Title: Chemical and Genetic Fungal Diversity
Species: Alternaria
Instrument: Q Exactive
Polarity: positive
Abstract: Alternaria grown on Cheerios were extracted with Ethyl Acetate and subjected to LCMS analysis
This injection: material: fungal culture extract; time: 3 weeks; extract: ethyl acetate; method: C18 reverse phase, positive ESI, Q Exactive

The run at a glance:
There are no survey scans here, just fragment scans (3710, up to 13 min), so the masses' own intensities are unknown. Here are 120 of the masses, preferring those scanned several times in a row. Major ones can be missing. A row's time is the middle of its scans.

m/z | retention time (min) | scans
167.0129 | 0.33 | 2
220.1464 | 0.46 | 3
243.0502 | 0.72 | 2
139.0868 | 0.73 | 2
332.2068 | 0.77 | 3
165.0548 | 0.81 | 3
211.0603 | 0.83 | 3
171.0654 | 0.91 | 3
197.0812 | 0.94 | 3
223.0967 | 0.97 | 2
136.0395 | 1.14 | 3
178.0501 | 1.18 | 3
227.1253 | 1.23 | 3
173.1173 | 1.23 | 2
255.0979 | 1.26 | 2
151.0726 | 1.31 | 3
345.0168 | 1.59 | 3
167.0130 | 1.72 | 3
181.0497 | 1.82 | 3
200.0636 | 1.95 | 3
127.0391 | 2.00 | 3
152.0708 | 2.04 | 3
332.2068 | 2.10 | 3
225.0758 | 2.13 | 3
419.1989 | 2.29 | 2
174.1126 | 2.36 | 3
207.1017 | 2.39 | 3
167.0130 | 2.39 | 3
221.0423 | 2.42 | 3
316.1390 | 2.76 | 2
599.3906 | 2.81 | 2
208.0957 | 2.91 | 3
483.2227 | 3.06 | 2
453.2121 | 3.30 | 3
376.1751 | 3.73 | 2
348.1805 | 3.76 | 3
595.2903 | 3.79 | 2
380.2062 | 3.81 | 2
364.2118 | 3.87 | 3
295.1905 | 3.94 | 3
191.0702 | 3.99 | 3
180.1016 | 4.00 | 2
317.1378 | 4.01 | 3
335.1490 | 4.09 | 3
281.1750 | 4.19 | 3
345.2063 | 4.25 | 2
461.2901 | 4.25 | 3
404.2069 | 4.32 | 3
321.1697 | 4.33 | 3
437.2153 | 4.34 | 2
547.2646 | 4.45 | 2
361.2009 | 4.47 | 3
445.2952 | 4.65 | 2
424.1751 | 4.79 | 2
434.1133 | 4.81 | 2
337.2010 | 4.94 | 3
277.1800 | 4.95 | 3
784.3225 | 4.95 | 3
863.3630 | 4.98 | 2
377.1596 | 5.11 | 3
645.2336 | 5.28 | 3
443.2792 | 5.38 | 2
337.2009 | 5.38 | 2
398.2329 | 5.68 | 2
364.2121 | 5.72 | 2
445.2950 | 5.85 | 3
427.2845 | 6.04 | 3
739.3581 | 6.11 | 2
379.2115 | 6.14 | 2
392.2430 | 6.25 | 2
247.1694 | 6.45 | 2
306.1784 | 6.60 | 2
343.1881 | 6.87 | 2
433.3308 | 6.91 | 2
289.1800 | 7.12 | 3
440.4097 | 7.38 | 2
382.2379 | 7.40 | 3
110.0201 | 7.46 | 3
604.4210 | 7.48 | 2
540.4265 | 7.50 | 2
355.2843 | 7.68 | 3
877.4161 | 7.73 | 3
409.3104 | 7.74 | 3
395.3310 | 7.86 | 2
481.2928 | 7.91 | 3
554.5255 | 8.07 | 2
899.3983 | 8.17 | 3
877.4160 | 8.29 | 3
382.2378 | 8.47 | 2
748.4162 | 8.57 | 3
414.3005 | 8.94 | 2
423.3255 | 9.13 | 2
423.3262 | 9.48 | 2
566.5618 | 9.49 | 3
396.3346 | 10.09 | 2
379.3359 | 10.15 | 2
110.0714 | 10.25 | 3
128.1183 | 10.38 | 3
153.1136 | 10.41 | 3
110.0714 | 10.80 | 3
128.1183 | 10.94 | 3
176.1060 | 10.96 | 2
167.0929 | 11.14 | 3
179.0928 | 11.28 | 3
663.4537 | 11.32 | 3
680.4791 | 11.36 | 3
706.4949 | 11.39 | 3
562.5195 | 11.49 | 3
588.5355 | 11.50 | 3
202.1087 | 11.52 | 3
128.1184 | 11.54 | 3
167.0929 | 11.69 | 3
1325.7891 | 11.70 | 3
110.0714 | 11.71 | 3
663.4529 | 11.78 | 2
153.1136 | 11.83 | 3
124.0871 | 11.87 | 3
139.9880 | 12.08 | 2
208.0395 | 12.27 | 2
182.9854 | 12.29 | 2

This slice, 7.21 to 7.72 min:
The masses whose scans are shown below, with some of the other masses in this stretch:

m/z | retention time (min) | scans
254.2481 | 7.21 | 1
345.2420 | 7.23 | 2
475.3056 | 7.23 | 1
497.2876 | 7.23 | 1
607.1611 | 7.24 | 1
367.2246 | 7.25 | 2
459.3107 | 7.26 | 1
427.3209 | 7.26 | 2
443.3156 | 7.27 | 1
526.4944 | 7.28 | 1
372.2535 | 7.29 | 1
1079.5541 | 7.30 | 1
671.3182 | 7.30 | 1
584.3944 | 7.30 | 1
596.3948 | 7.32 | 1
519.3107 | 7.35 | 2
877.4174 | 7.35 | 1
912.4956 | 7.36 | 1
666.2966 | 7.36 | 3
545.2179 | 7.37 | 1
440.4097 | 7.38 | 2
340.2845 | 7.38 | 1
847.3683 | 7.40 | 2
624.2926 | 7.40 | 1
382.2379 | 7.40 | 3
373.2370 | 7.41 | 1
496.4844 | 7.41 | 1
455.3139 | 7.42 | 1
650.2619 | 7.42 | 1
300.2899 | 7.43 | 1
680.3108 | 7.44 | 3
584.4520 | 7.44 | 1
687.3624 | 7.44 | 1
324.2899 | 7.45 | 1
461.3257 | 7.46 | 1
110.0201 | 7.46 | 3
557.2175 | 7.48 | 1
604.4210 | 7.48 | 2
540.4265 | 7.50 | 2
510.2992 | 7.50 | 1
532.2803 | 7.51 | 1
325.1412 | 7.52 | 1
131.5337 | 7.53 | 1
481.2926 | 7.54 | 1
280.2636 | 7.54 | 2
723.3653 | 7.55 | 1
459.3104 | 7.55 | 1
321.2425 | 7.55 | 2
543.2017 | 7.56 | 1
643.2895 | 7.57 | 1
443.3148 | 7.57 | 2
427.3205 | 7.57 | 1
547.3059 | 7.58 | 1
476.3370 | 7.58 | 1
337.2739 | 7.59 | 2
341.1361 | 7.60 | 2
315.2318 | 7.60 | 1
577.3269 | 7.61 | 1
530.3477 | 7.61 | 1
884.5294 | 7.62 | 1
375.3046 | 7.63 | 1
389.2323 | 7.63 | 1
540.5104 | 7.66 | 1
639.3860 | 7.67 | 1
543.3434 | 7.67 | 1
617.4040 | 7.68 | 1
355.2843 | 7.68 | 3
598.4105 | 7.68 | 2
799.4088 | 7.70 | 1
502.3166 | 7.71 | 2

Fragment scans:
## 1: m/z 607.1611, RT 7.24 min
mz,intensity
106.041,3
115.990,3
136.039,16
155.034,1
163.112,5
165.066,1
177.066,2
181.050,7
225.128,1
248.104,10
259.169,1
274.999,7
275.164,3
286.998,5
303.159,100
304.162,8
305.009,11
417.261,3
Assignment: Small ions: 163.112 C11H15O+. Candidate ion formulas, none certain: C23H31N2O17+ 0.22. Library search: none.

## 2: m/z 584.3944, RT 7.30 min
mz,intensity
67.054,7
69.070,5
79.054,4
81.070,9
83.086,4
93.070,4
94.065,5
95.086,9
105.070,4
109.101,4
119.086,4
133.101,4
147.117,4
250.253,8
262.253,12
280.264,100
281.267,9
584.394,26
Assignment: Ion formula C35H54NO6+; adduct and structure open. Estimated probability 0.98.
Fragment ions: 67.054 = C5H7+ | 69.070 = C5H9+ | 79.054 = C6H7+ | 81.070 = C6H9+ | 93.070 = C7H9+ | 94.065 = C6H8N+ | 95.086 = C7H11+ | 105.070 = C8H9+ | 119.086 = C9H11+ | 133.101 = C10H13+ | 147.117 = C11H15+ | 250.253 = C17H32N+ | 262.253 = C18H32N+ | 280.264 = C18H34NO+ | 584.394 = C35H54NO6+ precursor

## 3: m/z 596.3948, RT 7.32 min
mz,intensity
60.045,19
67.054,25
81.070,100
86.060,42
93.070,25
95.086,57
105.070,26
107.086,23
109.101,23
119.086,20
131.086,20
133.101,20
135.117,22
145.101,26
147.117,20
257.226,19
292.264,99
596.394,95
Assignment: Ion formula C36H54NO6+; adduct and structure open. Estimated probability 0.92.
Fragment ions: 60.045 = C2H6NO+ | 67.054 = C5H7+ | 81.070 = C6H9+ | 86.060 = C4H8NO+ | 93.070 = C7H9+ | 95.086 = C7H11+ | 105.070 = C8H9+ | 107.086 = C8H11+ | 109.101 = C8H13+ | 119.086 = C9H11+ | 131.086 = C10H11+ | 133.101 = C10H13+ | 135.117 = C10H15+ | 145.101 = C11H13+ | 147.117 = C11H15+ | 257.226 = C19H29+ | 292.264 = C19H34NO+ | 596.394 = C36H54NO6+ precursor

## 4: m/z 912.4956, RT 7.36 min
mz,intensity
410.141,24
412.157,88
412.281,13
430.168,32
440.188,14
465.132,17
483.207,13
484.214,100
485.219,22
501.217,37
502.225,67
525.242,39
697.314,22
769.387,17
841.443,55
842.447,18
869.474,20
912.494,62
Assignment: No formula scored well. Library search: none.

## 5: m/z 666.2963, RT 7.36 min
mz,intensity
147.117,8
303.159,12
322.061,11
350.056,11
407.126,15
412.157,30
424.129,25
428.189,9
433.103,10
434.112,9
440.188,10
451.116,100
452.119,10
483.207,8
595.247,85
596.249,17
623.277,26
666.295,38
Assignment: Small ions: 147.117 C11H15+. No formula scored well. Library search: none.

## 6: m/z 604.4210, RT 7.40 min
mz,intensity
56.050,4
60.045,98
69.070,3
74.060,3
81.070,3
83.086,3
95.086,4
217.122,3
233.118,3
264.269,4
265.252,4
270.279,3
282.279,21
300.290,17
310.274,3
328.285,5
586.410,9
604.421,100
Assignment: Best ion formula, uncertain: C35H58NO7+. Estimated probability 0.61.
Fragment ions: 56.050 = C3H6N+ | 60.045 = C2H6NO+ | 264.269 = C18H34N+ | 282.279 = C18H36NO+ | 300.290 = C18H38NO2+ | 328.285 = C19H38NO3+ | 586.410 = C35H56NO6+ | 604.421 = C35H58NO7+ precursor

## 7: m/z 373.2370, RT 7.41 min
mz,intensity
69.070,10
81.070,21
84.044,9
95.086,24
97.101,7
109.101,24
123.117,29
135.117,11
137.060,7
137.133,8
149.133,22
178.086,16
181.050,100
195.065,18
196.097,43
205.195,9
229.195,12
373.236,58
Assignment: Likely formula C23H32O4 ([M+H]+, ion C23H33O4+). This scan alone may not settle the call. Estimated probability 0.81.
Fragment ions: 69.070 = C5H9+ | 81.070 = C6H9+ | 95.086 = C7H11+ | 97.101 = C7H13+ | 109.101 = C8H13+ | 123.117 = C9H15+ | 135.117 = C10H15+ | 137.060 = C8H9O2+ | 137.133 = C10H17+ | 149.133 = C11H17+ | 181.050 = C9H9O4+ | 195.065 = C10H11O4+ | 205.195 = C15H25+ | 229.195 = C17H25+ | 373.236 = C23H33O4+ precursor

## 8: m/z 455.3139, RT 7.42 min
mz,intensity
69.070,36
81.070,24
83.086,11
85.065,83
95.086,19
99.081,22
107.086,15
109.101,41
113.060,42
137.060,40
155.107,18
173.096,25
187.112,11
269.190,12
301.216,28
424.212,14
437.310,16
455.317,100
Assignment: Best ion formula, uncertain: C29H43O4+. Estimated probability 0.79.
Fragment ions: 69.070 = C5H9+ | 81.070 = C6H9+ | 83.086 = C6H11+ | 85.065 = C5H9O+ | 95.086 = C7H11+ | 99.081 = C6H11O+ | 107.086 = C8H11+ | 109.101 = C8H13+ | 113.060 = C6H9O2+ | 137.060 = C8H9O2+ | 155.107 = C9H15O2+ | 173.096 = C12H13O+ | 187.112 = C13H15O+ | 269.190 = C19H25O+ | 301.216 = C20H29O2+ | 455.317 = C29H43O4+ precursor

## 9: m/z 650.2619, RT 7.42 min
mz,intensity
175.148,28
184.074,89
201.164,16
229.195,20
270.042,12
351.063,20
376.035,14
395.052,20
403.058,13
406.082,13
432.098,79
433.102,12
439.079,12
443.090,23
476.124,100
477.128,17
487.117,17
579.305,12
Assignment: No formula scored well. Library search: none.

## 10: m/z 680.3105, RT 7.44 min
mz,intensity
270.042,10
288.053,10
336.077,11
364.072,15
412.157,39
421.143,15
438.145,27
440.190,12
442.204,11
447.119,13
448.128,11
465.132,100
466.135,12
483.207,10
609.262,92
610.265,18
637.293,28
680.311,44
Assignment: No formula scored well. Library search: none.

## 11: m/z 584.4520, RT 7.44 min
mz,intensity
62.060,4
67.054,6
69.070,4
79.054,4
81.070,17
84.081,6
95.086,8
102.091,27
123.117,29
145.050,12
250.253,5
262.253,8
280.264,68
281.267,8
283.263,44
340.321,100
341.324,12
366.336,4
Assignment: Likely formula C33H61NO7 ([M+H]+, ion C33H62NO7+). Estimated probability 0.89.
Candidates for C33H61NO7 [M+H]+, with the chance of each: CCCCCCCCCCCCCCCC(=O)OCCN1C(C)(C)CC(OC(=O)CCC(=O)OCCO)CC1(C)C (in silico), p=19% | other, p=81%
Fragment ions: 67.054 = C5H7+ | 69.070 = C5H9+ | 81.070 = C6H9+ | 84.081 = C5H10N+ | 95.086 = C7H11+ | 102.091 = C5H12NO+ | 123.117 = C9H15+ | 145.050 = C6H9O4+ | 250.253 = C17H32N+ | 262.253 = C18H32N+ | 280.264 = C18H34NO+ | 283.263 = C18H35O2+ | 340.321 = C21H42NO2+ | 366.336 = C23H44NO2+

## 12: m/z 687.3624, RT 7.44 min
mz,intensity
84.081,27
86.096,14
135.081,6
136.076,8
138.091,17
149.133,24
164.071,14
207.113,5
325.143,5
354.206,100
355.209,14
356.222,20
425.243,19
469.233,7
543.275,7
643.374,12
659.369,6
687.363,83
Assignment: Mass differences fit CO2 to 643.374. Small ions: 149.133 C11H17+, 138.091 C8H12NO+, 136.076 C8H10NO+, 135.081 C9H11O+, 86.096 C5H12N+, 84.081 C5H10N+. Commonly read as 84.081 (lysine or pipecolate immonium), though other structures fit. No formula scored well. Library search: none.

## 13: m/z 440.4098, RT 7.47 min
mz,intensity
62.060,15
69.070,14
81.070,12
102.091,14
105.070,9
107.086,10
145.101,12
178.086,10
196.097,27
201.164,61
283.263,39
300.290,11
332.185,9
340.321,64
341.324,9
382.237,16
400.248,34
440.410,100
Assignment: Best ion formula, uncertain: C27H54NO3+. Estimated probability 0.56.
Candidates for C27H53NO3 [M+H]+, with the chance of each: CCCCCCCCCCCCCCCC(=O)OCCN1C(C)(C)CC(O)CC1(C)C (in silico), p=14% | other, p=86%
Fragment ions: 62.060 = C2H8NO+ | 69.070 = C5H9+ | 81.070 = C6H9+ | 102.091 = C5H12NO+ | 105.070 = C8H9+ | 107.086 = C8H11+ | 145.101 = C11H13+ | 201.164 = C15H21+ | 283.263 = C18H35O2+ | 300.290 = C18H38NO2+ | 340.321 = C21H42NO2+ | 440.410 = C27H54NO3+ precursor

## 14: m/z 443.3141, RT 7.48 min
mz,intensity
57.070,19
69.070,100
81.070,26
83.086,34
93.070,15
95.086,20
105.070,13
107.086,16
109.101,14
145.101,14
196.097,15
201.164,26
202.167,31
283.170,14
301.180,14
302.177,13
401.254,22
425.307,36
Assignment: Best ion formula, uncertain: C28H43O4+. Estimated probability 0.56.
Fragment ions: 57.070 = C4H9+ | 69.070 = C5H9+ | 81.070 = C6H9+ | 83.086 = C6H11+ | 93.070 = C7H9+ | 95.086 = C7H11+ | 105.070 = C8H9+ | 107.086 = C8H11+ | 109.101 = C8H13+ | 145.101 = C11H13+ | 201.164 = C15H21+ | 283.170 = C19H23O2+ | 301.180 = C19H25O3+ | 425.307 = C28H41O3+

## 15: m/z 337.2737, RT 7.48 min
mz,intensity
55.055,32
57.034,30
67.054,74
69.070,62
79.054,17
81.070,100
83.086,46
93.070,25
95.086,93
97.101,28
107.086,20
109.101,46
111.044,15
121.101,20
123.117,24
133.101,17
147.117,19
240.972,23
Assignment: Candidate ion formulas, none certain: C21H37O3+ 0.88. Assuming C21H37O3+: assigned product ions: 147.117 C11H15+, 133.101 C10H13+, 123.117 C9H15+, 121.101 C9H13+, 111.044 C6H7O2+, 109.101 C8H13+, 107.086 C8H11+, 97.101 C7H13+, 95.086 C7H11+, 93.070 C7H9+, 83.086 C6H11+, 81.070 C6H9+, 79.054 C6H7+, 69.070 C5H9+, 67.054 C5H7+, 57.034 C3H5O+, 55.055 C4H7+. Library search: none.

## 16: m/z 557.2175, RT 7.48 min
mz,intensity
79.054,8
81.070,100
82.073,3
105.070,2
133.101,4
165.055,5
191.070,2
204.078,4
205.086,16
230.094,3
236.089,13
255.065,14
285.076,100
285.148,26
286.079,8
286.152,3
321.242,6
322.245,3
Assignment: Small ions: 81.070 C6H9+, 79.054 C6H7+. No formula scored well. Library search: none.

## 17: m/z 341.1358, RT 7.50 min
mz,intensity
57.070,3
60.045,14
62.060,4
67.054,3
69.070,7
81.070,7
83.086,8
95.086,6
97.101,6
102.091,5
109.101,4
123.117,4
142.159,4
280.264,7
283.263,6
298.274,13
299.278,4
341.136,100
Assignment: Small ions: 142.159 C9H20N+, 123.117 C9H15+, 109.101 C8H13+, 102.091 C5H12NO+, 97.101 C7H13+, 95.086 C7H11+, 83.086 C6H11+, 81.070 C6H9+, 69.070 C5H9+, 67.054 C5H7+, 62.060 C2H8NO+, 60.045 C2H6NO+, 57.070 C4H9+. No formula scored well. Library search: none.

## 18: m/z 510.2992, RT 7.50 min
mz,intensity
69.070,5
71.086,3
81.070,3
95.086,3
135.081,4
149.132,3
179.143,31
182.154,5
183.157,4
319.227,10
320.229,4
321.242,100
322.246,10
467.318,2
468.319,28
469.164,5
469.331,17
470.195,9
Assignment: Small ions: 69.070 C5H9+. Candidate ion formulas, none certain: C26H44N3O5S+ 0.08. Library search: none.

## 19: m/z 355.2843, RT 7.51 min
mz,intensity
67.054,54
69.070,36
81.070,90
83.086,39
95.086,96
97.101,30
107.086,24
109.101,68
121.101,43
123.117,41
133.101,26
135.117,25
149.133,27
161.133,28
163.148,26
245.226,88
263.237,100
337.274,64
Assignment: Likely formula C21H38O4 ([M+H]+, ion C21H39O4+). Estimated probability 0.97.
Fragment ions: 67.054 = C5H7+ | 69.070 = C5H9+ | 81.070 = C6H9+ | 83.086 = C6H11+ | 95.086 = C7H11+ | 97.101 = C7H13+ | 107.086 = C8H11+ | 109.101 = C8H13+ | 121.101 = C9H13+ | 123.117 = C9H15+ | 133.101 = C10H13+ | 135.117 = C10H15+ | 149.133 = C11H17+ | 161.133 = C12H17+ | 163.148 = C12H19+ | 245.226 = C18H29+ | 263.237 = C18H31O+ | 337.274 = C21H37O3+

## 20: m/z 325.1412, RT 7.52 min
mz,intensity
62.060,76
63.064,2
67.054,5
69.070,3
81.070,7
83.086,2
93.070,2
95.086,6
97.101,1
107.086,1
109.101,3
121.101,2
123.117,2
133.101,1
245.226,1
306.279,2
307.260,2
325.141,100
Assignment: Ion formula C18H22NaO4+; adduct and structure open. This ion alone may not settle the call.

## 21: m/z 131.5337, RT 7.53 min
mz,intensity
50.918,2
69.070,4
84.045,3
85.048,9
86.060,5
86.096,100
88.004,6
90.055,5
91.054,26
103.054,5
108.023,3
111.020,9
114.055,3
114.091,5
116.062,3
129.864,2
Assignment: No formula scored well. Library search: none.

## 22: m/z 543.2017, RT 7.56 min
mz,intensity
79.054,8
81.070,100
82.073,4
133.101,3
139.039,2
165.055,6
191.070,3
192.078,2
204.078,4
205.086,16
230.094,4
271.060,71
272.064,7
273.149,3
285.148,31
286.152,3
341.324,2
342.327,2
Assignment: Candidate ion formulas, none certain: C32H31O8+ 0.75. Assuming C32H31O8+: assigned product ions: 285.148 C18H21O3+, 271.060 C15H11O5+, 205.086 C12H13O3+, 165.055 C9H9O3+, 81.070 C6H9+, 79.054 C6H7+. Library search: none.

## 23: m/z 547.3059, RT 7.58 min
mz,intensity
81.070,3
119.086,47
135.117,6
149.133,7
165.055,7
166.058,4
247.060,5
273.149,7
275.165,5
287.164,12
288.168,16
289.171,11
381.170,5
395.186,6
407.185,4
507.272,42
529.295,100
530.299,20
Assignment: Best ion formula, uncertain: C34H43O6+. Estimated probability 0.84.
Fragment ions: 119.086 = C9H11+ | 135.117 = C10H15+ | 149.133 = C11H17+ | 165.055 = C9H9O3+ | 247.060 = C13H11O5+ | 273.149 = C17H21O3+ | 275.165 = C17H23O3+ | 287.164 = C18H23O3+ | 381.170 = C23H25O5+ | 395.186 = C24H27O5+ | 529.295 = C34H41O5+

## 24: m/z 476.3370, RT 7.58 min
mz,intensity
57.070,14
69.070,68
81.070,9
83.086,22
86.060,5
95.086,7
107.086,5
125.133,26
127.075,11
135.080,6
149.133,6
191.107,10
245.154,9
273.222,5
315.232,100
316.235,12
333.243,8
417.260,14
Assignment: [M+NH4]+ of C28H42O5; a weak lead is Chaxine B, CC(C)C(C)C=CC(C)C1CCC2C(=CC(=O)OC3(C)CCC(O)CC3=O)C(=O)CCC21C or something close to it. Estimated probability 0.51.
Candidates for C28H42O5 [M+NH4]+, with the chance of each: Chaxine B, CC(C)C(C)C=CC(C)C1CCC2C(=CC(=O)OC3(C)CCC(O)CC3=O)C(=O)CCC21C, p=33% | CC(C)C(C)C=CC(C)C1CCC2C(=CC(=O)OC3CCC(C)(O)C(=O)C3)C(=O)CCC21C, p=14% | other, p=53%
Fragment ions: 57.070 = C4H9+ | 69.070 = C5H9+ | 81.070 = C6H9+ | 83.086 = C6H11+ | 95.086 = C7H11+ | 107.086 = C8H11+ | 125.133 = C9H17+ | 127.075 = C7H11O2+ | 135.080 = C9H11O+ | 149.133 = C11H17+ | 191.107 = C12H15O2+ | 245.154 = C16H21O2+ | 273.222 = C19H29O+ | 315.232 = C21H31O2+ | 333.243 = C21H33O3+

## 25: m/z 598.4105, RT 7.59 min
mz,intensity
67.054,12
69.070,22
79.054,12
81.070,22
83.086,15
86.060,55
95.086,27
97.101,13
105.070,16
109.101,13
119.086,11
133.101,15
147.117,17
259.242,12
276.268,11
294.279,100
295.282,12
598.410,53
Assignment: Ion formula C36H56NO6+; adduct and structure open. Estimated probability 0.94.
Fragment ions: 67.054 = C5H7+ | 69.070 = C5H9+ | 79.054 = C6H7+ | 81.070 = C6H9+ | 83.086 = C6H11+ | 86.060 = C4H8NO+ | 95.086 = C7H11+ | 97.101 = C7H13+ | 105.070 = C8H9+ | 109.101 = C8H13+ | 119.086 = C9H11+ | 133.101 = C10H13+ | 147.117 = C11H15+ | 259.242 = C19H31+ | 276.268 = C19H34N+ | 294.279 = C19H36NO+ | 598.410 = C36H56NO6+ precursor

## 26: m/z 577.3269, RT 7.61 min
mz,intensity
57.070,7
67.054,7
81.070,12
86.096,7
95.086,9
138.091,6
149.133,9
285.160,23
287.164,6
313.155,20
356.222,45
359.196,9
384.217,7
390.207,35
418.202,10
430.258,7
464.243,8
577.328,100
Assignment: Small ions: 149.133 C11H17+, 138.091 C8H12NO+, 95.086 C7H11+, 86.096 C5H12N+, 81.070 C6H9+, 67.054 C5H7+, 57.070 C4H9+. Commonly read as 86.096 (leucine or isoleucine immonium), though other structures fit. Candidate ion formulas, none certain: C34H45N2O6+ 0.50. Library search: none.

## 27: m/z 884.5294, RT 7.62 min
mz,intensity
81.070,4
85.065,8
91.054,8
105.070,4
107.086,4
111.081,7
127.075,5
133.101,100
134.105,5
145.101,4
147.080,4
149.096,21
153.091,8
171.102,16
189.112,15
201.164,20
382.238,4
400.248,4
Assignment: Best ion formula, uncertain: C48H74N3O12+. This ion alone may not settle the call. Estimated probability 0.62.
Fragment ions: 85.065 = C5H9O+ | 91.054 = C7H7+ | 105.070 = C8H9+ | 111.081 = C7H11O+ | 127.075 = C7H11O2+ | 133.101 = C10H13+ | 145.101 = C11H13+ | 149.096 = C10H13O+ | 153.091 = C9H13O2+ | 171.102 = C9H15O3+ | 189.112 = C9H17O4+ | 201.164 = C15H21+ | 382.238 = C24H32NO3+ | 400.248 = C24H34NO4+

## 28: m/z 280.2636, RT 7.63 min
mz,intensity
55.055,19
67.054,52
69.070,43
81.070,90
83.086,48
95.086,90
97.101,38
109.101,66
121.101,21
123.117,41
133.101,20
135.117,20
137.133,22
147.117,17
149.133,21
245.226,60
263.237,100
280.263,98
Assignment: A weak lead: FA 18:2 amide, C18H33NO, [M+H]+. Estimated probability 0.66.
Fragment ions: 55.055 = C4H7+ | 67.054 = C5H7+ | 69.070 = C5H9+ | 81.070 = C6H9+ | 83.086 = C6H11+ | 95.086 = C7H11+ | 97.101 = C7H13+ | 109.101 = C8H13+ | 121.101 = C9H13+ | 123.117 = C9H15+ | 133.101 = C10H13+ | 135.117 = C10H15+ | 137.133 = C10H17+ | 147.117 = C11H15+ | 149.133 = C11H17+ | 245.226 = C18H29+ | 263.237 = C18H31O+ | 280.263 = C18H34NO+ precursor

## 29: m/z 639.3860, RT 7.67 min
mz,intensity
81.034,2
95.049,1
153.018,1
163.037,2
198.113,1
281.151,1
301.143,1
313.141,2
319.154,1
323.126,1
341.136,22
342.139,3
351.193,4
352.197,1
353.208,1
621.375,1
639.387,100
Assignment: Likely formula C36H56O8 ([M+Na]+, ion C36H56NaO8+). This scan alone may not settle the call. Estimated probability 0.86.
Fragment ions: 81.034 = C5H5O+ | 163.037 = C7H8NaO3+ | 313.141 = C17H22NaO4+ | 341.136 = C18H22NaO5+ | 351.193 = C21H28NaO3+ | 639.387 = C36H56NaO8+ precursor

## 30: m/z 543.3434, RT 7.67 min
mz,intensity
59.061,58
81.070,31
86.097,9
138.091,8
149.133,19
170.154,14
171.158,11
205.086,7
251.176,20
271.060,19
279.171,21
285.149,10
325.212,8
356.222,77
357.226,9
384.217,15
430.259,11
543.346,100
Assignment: Best ion formula, uncertain: C31H47N2O6+. This ion alone may not settle the call. Estimated probability 0.85.
Fragment ions: 59.061 = C2H7N2+ | 81.070 = C6H9+ | 86.097 = C5H12N+ | 138.091 = C8H12NO+ | 149.133 = C11H17+ | 170.154 = C10H20NO+ | 205.086 = C12H13O3+ | 251.176 = C14H23N2O2+ | 271.060 = C15H11O5+ | 279.171 = C15H23N2O3+ | 285.149 = C18H21O3+ | 325.212 = C17H29N2O4+ | 356.222 = C22H30NO3+ | 384.217 = C23H30NO4+ | 430.259 = C25H36NO5+ | 543.346 = C31H47N2O6+ precursor

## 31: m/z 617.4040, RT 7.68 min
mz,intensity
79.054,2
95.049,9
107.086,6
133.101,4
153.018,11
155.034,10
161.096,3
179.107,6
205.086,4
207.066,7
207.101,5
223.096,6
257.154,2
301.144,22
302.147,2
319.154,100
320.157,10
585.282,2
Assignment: Comes out with scan 29, and together they fit one molecule, C36H56O8, as [M+Na]+ there and [M+H]+ here. So this ion is probably C36H57O8+.
Fragment ions: 95.049 = C6H7O+ | 107.086 = C8H11+ | 133.101 = C10H13+ | 153.018 = C7H5O4+ | 155.034 = C7H7O4+ | 179.107 = C11H15O2+ | 205.086 = C12H13O3+ | 207.066 = C11H11O4+ | 207.101 = C12H15O3+ | 223.096 = C12H15O4+ | 301.144 = C18H21O4+ | 319.154 = C18H23O5+

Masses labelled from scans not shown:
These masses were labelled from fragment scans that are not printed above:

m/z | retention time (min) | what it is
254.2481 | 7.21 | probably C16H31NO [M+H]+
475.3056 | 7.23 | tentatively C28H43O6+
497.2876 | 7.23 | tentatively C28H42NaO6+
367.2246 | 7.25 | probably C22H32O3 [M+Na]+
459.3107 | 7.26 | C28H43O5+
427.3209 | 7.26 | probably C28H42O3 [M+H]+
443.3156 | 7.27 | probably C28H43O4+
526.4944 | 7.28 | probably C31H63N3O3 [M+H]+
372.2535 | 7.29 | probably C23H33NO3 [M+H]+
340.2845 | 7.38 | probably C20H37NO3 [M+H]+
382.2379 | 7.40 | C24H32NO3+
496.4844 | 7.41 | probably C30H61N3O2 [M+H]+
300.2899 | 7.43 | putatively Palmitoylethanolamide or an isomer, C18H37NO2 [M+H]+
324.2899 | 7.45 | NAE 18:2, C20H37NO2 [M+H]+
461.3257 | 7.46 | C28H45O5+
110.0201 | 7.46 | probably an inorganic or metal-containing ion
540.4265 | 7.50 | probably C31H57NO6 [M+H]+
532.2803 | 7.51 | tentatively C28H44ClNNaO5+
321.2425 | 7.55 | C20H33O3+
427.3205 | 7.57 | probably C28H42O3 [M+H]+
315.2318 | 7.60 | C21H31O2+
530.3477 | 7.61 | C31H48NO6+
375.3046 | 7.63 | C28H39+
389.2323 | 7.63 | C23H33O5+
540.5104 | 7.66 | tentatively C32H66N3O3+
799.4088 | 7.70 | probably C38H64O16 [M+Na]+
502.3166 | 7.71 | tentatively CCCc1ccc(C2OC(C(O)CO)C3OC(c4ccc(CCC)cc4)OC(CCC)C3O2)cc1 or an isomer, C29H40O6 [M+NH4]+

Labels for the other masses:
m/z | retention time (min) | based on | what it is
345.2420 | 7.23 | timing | probably [M+H]+ of the molecule that gives 367.2246 (C22H32O3)
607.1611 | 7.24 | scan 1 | unknown
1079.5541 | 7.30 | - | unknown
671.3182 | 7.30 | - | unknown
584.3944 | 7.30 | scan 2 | C35H54NO6+
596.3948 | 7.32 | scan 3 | C36H54NO6+
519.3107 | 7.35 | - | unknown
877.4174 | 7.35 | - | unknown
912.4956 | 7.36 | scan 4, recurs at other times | unknown (perhaps background, or a peak's tail)
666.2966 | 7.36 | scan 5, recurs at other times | unknown (perhaps background, or a peak's tail)
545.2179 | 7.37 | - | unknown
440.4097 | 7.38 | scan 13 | tentatively C27H54NO3+
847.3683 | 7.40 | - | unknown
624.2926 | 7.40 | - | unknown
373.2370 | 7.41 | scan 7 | probably C23H32O4 [M+H]+
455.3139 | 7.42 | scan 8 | tentatively C29H43O4+
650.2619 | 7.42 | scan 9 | unknown
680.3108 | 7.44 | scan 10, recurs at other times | unknown (perhaps background, or a peak's tail)
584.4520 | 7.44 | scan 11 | probably C33H61NO7 [M+H]+
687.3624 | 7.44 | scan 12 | unknown
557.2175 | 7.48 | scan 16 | unknown
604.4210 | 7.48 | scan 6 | tentatively C35H58NO7+
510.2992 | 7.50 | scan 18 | unknown
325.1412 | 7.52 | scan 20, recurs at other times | probably C18H22NaO4+ (perhaps background, or a peak's tail)
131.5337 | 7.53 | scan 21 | unknown
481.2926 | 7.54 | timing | probably [M+Na]+ of the molecule that gives 476.3370 (tentatively Chaxine B or an isomer)
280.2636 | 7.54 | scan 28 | tentatively FA 18:2 amide, C18H33NO [M+H]+
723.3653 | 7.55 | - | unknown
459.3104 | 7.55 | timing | probably [M+H]+ of the molecule that gives 476.3370 (tentatively Chaxine B or an isomer)
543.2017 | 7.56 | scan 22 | unknown
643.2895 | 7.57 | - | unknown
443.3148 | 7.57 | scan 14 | tentatively C28H43O4+
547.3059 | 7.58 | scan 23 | tentatively C34H43O6+
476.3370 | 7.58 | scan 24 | tentatively Chaxine B or an isomer, C28H42O5 [M+NH4]+
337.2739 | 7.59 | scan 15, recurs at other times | unknown (perhaps background, or a peak's tail)
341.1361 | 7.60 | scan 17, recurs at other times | unknown (perhaps background, or a peak's tail)
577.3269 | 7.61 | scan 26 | unknown
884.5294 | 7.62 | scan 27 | tentatively C48H74N3O12+
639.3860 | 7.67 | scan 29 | probably C36H56O8 [M+Na]+
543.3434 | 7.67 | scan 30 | tentatively C31H47N2O6+
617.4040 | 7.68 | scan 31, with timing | probably [M+H]+ of the molecule that gives 639.3860 (C36H56O8)
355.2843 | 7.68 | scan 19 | probably C21H38O4 [M+H]+
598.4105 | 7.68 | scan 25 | C36H56NO6+

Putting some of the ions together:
- At 7.25 min, 2 masses probably come from one molecule, C22H32O3: 367.2246 [M+Na]+ and 345.2420 [M+H]+.
- At 7.58 min, 3 masses probably come from one molecule, tentatively Chaxine B or an isomer (C28H42O5): 476.3370 [M+NH4]+, 459.3104 [M+H]+ and 481.2926 [M+Na]+.
- At 7.67 min, 2 masses probably come from one molecule, C36H56O8: 639.3860 [M+Na]+ and 617.4040 [M+H]+.